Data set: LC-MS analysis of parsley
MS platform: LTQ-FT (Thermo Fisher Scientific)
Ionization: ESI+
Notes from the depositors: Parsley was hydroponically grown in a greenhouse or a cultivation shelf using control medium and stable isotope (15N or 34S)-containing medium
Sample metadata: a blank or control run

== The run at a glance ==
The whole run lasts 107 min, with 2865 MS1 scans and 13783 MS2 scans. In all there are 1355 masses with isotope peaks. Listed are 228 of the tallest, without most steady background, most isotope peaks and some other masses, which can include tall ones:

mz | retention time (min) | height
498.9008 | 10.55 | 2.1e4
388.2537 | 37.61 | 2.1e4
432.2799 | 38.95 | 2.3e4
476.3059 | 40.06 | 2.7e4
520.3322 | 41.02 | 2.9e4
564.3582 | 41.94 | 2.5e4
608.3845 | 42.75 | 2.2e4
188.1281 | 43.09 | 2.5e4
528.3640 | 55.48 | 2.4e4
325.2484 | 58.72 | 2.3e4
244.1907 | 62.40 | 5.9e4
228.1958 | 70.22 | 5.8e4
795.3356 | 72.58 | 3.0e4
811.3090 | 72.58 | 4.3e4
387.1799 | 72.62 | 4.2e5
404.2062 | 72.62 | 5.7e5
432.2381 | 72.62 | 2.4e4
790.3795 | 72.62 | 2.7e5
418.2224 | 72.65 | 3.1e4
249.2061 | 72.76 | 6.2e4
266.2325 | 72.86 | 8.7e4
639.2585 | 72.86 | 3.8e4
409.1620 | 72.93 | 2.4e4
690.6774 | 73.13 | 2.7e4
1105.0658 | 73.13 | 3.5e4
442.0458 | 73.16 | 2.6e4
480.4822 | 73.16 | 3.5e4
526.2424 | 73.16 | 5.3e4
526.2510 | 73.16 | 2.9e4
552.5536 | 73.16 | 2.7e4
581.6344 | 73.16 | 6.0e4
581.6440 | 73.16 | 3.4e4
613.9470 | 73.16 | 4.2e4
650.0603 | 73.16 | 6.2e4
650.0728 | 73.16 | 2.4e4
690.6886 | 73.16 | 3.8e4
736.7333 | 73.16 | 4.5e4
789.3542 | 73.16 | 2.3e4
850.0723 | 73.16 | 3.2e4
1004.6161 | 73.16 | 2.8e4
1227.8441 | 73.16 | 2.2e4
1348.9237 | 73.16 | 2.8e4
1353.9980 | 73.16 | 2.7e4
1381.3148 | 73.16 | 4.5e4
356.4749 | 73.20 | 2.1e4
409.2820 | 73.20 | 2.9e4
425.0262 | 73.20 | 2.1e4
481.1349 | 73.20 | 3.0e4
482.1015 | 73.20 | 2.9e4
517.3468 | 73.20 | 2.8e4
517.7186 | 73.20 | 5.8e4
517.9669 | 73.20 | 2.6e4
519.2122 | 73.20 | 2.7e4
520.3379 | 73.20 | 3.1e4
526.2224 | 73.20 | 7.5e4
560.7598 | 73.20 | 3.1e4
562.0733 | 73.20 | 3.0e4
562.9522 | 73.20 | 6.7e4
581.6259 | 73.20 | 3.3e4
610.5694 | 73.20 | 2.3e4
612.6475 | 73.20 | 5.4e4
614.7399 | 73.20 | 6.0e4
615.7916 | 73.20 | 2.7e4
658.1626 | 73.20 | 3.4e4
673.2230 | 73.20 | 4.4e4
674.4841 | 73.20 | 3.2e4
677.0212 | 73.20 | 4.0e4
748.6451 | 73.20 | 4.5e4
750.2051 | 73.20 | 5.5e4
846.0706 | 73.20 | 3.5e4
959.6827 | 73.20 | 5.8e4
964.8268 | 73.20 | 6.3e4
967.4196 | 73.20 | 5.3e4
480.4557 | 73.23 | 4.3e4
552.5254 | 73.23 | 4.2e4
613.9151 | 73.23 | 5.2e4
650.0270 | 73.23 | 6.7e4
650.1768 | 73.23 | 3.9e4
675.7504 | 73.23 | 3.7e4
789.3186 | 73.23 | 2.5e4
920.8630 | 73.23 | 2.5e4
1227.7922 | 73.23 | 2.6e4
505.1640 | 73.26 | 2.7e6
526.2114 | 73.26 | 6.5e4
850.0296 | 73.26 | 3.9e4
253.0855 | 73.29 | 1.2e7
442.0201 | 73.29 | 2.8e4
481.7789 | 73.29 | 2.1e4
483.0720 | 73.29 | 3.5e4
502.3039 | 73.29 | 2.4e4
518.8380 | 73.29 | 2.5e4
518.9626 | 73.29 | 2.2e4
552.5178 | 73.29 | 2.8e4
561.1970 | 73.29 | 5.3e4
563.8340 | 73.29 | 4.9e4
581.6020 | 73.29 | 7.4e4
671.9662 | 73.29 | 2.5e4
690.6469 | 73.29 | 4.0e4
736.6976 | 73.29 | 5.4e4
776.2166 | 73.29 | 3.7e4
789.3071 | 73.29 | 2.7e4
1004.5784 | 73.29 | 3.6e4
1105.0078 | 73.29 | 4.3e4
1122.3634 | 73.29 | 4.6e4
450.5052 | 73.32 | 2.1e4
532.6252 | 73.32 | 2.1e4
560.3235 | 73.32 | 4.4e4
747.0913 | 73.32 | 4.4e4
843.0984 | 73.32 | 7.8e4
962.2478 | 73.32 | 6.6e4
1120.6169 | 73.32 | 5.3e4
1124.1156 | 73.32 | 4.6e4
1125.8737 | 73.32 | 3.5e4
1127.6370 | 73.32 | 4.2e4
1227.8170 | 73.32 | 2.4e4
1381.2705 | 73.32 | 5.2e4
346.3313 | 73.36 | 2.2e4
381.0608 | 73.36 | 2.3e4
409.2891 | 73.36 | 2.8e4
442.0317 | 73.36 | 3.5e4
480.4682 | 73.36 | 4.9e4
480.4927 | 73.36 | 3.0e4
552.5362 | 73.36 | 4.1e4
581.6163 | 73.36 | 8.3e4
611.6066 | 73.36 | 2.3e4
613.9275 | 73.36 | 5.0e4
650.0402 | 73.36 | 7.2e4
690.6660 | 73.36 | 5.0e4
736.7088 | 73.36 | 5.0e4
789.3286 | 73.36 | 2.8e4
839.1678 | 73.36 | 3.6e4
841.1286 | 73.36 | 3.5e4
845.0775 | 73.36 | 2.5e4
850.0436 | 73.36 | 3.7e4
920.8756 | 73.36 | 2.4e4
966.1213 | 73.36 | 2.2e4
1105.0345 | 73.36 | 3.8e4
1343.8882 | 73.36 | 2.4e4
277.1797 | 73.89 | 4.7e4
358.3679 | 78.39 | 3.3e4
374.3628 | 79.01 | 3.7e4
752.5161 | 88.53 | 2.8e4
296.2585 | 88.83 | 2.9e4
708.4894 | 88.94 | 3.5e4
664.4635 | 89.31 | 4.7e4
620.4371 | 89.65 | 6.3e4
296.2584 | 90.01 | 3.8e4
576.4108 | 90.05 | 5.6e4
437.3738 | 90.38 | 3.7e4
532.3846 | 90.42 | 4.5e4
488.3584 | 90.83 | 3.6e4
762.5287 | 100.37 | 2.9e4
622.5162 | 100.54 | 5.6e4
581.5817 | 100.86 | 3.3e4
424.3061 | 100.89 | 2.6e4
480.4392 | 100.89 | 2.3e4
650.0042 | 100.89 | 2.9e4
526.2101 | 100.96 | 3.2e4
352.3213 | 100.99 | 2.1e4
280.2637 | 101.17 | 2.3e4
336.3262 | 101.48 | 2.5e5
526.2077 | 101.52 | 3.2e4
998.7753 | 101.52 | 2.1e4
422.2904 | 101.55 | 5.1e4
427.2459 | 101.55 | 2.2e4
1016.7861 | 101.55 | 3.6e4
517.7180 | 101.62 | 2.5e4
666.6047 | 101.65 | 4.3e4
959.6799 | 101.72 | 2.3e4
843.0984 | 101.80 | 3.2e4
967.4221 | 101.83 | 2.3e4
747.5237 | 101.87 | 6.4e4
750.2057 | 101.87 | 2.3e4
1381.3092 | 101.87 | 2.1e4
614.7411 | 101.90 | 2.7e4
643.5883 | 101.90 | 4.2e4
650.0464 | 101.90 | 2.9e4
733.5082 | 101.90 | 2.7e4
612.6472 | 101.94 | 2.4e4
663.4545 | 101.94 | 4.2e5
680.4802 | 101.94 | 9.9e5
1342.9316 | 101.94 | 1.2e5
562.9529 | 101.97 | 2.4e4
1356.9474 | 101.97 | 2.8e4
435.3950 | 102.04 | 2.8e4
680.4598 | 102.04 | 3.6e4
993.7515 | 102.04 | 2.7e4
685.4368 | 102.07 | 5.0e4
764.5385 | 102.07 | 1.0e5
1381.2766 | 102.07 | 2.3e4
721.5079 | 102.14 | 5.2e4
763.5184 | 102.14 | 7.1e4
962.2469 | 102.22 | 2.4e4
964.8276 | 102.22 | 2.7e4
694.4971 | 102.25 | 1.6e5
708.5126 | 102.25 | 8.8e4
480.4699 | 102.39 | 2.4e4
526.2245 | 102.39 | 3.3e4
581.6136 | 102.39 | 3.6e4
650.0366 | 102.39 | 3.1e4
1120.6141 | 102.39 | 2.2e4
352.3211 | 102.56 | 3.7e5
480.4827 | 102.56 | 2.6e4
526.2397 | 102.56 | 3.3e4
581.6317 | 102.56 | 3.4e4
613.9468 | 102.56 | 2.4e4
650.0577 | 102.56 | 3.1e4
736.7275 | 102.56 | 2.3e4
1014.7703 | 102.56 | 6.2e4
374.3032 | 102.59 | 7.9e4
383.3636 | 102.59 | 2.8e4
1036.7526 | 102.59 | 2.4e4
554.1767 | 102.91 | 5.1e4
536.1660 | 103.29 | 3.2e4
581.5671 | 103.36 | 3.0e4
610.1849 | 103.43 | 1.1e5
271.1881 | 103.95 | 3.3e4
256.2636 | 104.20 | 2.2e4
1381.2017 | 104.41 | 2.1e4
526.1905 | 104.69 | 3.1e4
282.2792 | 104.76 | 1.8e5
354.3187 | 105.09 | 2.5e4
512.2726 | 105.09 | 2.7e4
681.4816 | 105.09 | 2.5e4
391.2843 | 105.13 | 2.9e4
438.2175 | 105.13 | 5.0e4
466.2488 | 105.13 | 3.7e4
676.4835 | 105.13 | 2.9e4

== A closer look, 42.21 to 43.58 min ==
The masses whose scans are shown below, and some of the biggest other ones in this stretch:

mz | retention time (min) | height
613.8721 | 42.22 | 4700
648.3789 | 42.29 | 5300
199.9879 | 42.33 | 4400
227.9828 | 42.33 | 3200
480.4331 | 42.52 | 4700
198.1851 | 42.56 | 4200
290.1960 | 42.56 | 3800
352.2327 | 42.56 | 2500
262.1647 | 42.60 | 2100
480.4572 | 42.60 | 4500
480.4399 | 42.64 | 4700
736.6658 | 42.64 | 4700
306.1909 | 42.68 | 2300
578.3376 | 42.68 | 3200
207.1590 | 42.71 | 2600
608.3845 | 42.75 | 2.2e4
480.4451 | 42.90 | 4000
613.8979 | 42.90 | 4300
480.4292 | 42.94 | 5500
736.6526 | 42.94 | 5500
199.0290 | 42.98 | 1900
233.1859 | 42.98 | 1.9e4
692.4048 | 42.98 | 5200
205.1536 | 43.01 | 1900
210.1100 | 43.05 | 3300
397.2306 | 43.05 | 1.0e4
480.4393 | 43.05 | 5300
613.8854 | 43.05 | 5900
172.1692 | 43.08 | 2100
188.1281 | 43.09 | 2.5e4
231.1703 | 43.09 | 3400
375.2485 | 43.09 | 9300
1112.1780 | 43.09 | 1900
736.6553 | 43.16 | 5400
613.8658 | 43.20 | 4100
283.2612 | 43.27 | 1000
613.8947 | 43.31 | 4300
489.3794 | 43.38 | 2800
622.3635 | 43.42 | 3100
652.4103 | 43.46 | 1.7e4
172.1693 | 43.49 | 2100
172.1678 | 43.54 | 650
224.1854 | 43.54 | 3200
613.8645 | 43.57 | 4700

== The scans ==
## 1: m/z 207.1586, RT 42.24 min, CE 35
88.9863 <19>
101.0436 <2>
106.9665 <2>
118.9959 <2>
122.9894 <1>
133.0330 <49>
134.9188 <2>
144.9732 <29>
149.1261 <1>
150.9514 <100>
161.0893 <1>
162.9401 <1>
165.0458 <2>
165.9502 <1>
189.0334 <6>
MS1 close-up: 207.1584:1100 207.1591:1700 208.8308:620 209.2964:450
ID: Best ion formula, uncertain: C10H23O4+. This scan alone may not settle the call. Much of the strong signal is not assigned to this ion.

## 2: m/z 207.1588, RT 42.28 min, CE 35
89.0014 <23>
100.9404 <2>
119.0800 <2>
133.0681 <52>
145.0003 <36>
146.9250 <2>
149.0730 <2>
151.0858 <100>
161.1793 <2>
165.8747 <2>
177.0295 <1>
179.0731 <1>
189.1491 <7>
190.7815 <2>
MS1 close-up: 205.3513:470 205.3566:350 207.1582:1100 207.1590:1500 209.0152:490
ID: Best ion formula, uncertain: C10H23O4+. This scan alone may not settle the call. Much of the strong signal is not assigned to this ion.

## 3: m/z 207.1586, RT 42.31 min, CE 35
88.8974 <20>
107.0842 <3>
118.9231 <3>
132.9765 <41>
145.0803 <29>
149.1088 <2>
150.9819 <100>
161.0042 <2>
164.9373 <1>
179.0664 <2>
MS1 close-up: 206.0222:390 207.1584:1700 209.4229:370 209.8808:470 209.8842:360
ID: Best ion formula, uncertain: C10H23O4+. This scan alone may not settle the call. Much of the strong signal is not assigned to this ion.

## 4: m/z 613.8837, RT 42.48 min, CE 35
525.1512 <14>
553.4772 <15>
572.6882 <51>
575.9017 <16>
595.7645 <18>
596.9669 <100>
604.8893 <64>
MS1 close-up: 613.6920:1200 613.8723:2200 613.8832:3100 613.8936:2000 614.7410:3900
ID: Reads as inorganic or metal-containing ion. Confidence 0.65. The spectrum may be mixed.

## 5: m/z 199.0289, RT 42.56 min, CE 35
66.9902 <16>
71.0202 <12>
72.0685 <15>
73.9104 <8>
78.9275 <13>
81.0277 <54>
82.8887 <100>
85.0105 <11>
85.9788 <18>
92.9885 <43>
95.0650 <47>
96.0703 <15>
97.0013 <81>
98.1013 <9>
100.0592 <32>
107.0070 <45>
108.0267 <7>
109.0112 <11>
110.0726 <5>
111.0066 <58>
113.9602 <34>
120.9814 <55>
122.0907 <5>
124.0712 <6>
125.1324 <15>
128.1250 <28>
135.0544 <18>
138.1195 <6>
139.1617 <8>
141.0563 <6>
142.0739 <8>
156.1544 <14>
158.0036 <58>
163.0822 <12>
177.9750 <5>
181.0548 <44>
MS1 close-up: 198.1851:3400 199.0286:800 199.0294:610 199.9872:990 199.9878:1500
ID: Mass differences fit C6H6 to 120.9814. Formula: undetermined. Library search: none. The spectrum may be mixed.

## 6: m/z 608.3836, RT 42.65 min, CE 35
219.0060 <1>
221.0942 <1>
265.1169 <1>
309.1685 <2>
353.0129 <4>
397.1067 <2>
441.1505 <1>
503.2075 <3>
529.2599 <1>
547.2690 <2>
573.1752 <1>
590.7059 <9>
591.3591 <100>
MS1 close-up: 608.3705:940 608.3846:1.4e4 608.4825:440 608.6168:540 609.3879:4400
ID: Mass differences fit NH3 to 591.3591. Candidate ion formulas, none certain: C30H60NO7P2+, score 0.54. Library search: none.

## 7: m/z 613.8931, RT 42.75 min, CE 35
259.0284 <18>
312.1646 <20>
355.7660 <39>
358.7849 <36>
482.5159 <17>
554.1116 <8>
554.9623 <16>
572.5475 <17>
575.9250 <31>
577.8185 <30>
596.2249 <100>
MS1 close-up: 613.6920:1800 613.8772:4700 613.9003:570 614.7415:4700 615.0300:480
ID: Reads as inorganic or metal-containing ion. Confidence 0.65.

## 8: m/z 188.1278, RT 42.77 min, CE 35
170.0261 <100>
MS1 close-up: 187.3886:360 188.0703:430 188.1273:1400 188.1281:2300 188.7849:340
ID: Best ion formula, uncertain: C9H18NO3+. This scan alone may not settle the call. Much of the strong signal is not assigned to this ion. The spectrum may be mixed.

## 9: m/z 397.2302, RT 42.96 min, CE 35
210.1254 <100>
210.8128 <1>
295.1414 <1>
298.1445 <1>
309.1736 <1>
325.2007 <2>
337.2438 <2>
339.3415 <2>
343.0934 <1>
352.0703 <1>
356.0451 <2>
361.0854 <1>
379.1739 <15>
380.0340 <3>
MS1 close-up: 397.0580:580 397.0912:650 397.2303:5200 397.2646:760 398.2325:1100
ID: Formula: undetermined. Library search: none.

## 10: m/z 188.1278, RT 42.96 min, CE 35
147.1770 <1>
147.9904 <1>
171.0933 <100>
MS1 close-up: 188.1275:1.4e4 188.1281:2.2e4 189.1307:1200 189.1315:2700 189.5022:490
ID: Best ion formula, uncertain: C9H18NO3+. This scan alone may not settle the call. Much of the strong signal is not assigned to this ion.

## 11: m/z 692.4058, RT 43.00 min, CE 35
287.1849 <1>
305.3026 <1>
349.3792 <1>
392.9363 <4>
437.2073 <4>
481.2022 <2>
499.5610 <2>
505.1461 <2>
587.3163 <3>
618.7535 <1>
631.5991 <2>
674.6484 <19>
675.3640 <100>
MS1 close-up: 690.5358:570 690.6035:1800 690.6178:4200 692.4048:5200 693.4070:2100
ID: Candidate ion formulas, none certain: C43H54N3O5+, score 0.11. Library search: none.

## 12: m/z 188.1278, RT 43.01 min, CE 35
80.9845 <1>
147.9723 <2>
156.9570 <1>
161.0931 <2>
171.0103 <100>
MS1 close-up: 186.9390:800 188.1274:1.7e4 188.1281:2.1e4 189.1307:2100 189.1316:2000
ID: Best ion formula, uncertain: C9H18NO3+. Much of the strong signal is not assigned to this ion.

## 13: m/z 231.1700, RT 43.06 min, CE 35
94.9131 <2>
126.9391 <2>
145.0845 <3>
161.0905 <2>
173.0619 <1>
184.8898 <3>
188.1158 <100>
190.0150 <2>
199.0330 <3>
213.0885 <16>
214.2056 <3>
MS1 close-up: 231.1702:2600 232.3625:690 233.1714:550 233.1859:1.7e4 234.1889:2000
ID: Candidate ion formulas, none certain: C11H23N2O3+, score 0.09. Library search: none.

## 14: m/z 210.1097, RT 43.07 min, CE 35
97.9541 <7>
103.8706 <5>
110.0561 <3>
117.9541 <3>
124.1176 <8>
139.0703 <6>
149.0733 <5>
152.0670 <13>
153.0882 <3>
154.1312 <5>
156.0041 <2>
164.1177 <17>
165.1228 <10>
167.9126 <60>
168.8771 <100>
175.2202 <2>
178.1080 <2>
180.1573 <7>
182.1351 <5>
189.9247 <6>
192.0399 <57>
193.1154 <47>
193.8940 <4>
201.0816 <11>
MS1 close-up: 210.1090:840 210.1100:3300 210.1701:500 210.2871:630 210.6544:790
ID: This mass peaks at the same time as that of scan 8, and together they fit one molecule, C9H17NO3, as [M+H]+ there and [M+Na]+ here. Going by this scan only: Formula: undetermined. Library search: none.

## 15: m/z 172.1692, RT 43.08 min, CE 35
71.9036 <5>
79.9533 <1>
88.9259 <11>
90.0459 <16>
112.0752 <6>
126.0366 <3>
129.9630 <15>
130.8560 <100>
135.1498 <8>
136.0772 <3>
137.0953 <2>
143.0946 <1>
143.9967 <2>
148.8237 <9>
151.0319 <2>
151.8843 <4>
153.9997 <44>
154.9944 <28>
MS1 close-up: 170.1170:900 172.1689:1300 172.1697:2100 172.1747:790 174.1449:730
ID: Best ion formula, uncertain: C10H22NO+. Much of the strong signal is not assigned to this ion.

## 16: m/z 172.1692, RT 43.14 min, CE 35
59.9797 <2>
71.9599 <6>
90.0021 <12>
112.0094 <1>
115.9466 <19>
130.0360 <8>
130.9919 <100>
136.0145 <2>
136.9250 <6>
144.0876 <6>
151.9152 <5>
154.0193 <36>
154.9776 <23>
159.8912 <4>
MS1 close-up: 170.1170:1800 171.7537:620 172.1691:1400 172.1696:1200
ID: Best ion formula, uncertain: C10H22NO+. Much of the strong signal is not assigned to this ion. The spectrum may be mixed.

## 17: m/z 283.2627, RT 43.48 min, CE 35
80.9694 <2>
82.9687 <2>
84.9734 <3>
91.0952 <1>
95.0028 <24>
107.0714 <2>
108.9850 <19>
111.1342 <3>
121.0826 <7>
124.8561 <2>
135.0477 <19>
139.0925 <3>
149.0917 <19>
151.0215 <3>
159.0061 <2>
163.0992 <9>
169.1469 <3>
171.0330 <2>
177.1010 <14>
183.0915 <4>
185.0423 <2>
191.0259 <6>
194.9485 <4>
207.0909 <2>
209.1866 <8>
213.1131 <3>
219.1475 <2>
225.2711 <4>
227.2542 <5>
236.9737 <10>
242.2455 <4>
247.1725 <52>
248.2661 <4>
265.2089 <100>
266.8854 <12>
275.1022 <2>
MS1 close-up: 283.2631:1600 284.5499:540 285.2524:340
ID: Best ion formula, uncertain: C18H35O2+. Much of the strong signal is not assigned to this ion.

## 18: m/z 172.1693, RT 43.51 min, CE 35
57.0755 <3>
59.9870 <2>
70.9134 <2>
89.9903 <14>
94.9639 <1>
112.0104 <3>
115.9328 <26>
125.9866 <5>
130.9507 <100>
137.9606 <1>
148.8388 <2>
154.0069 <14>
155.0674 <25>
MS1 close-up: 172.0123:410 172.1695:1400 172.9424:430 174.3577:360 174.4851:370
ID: Best ion formula, uncertain: C10H22NO+. Much of the strong signal is not assigned to this ion.

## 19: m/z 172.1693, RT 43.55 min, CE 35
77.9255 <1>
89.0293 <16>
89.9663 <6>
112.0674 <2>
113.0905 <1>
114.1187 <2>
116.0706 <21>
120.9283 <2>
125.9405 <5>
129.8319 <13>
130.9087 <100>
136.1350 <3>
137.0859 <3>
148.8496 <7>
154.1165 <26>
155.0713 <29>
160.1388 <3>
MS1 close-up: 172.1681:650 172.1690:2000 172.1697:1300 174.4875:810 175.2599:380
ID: Best ion formula, uncertain: C10H22NO+. Much of the strong signal is not assigned to this ion.

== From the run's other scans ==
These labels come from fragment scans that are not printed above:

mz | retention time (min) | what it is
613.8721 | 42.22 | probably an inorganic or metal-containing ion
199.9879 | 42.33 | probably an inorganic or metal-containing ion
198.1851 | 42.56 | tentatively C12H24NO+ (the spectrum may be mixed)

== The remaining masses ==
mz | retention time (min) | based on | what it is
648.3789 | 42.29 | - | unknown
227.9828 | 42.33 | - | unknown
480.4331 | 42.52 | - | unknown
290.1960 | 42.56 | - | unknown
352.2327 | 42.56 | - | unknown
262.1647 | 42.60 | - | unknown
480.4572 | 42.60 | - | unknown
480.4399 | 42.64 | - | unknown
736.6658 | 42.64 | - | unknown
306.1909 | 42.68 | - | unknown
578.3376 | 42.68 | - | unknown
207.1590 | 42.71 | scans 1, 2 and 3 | tentatively C10H23O4+ (the spectrum may be mixed)
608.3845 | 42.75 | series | likely a PEG-type polymer or detergent, one of a series with steps of C2H4O
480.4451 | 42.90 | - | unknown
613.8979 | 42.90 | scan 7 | probably an inorganic or metal-containing ion
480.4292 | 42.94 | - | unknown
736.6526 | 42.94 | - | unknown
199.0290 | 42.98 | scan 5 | unknown
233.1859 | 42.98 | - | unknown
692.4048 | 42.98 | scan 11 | unknown
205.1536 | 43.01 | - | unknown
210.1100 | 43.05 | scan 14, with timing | probably [M+Na]+ of the molecule that gives 188.1281 (tentatively C9H17NO3)
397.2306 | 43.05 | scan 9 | unknown
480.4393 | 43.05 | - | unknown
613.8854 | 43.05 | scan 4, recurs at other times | probably an inorganic or metal-containing ion (perhaps background, or a peak's tail)
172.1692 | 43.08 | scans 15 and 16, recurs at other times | tentatively C10H22NO+ (the spectrum may be mixed) (perhaps background, or a peak's tail)
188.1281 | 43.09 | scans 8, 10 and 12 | tentatively C9H18NO3+ (the spectrum may be mixed), which with 210.1100 and 375.2485 fits [M+H]+ of C9H17NO3
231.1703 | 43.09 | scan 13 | unknown
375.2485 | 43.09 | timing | probably [2M+H]+ of the molecule that gives 188.1281 (tentatively C9H17NO3)
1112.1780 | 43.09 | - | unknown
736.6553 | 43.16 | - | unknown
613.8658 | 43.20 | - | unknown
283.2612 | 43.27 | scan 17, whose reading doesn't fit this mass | unknown
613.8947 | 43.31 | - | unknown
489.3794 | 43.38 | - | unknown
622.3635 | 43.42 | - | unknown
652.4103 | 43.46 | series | likely a PEG-type polymer or detergent, one of a series with steps of C2H4O
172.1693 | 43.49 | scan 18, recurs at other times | tentatively C10H22NO+ (the spectrum may be mixed) (perhaps background, or a peak's tail)
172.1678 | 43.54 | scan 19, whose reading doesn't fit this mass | unknown
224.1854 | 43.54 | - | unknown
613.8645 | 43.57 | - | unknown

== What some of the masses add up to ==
- At 43.09 min, 3 masses probably come from one molecule, C9H17NO3: 188.1281 [M+H]+, 210.1100 [M+Na]+ and 375.2485 [2M+H]+.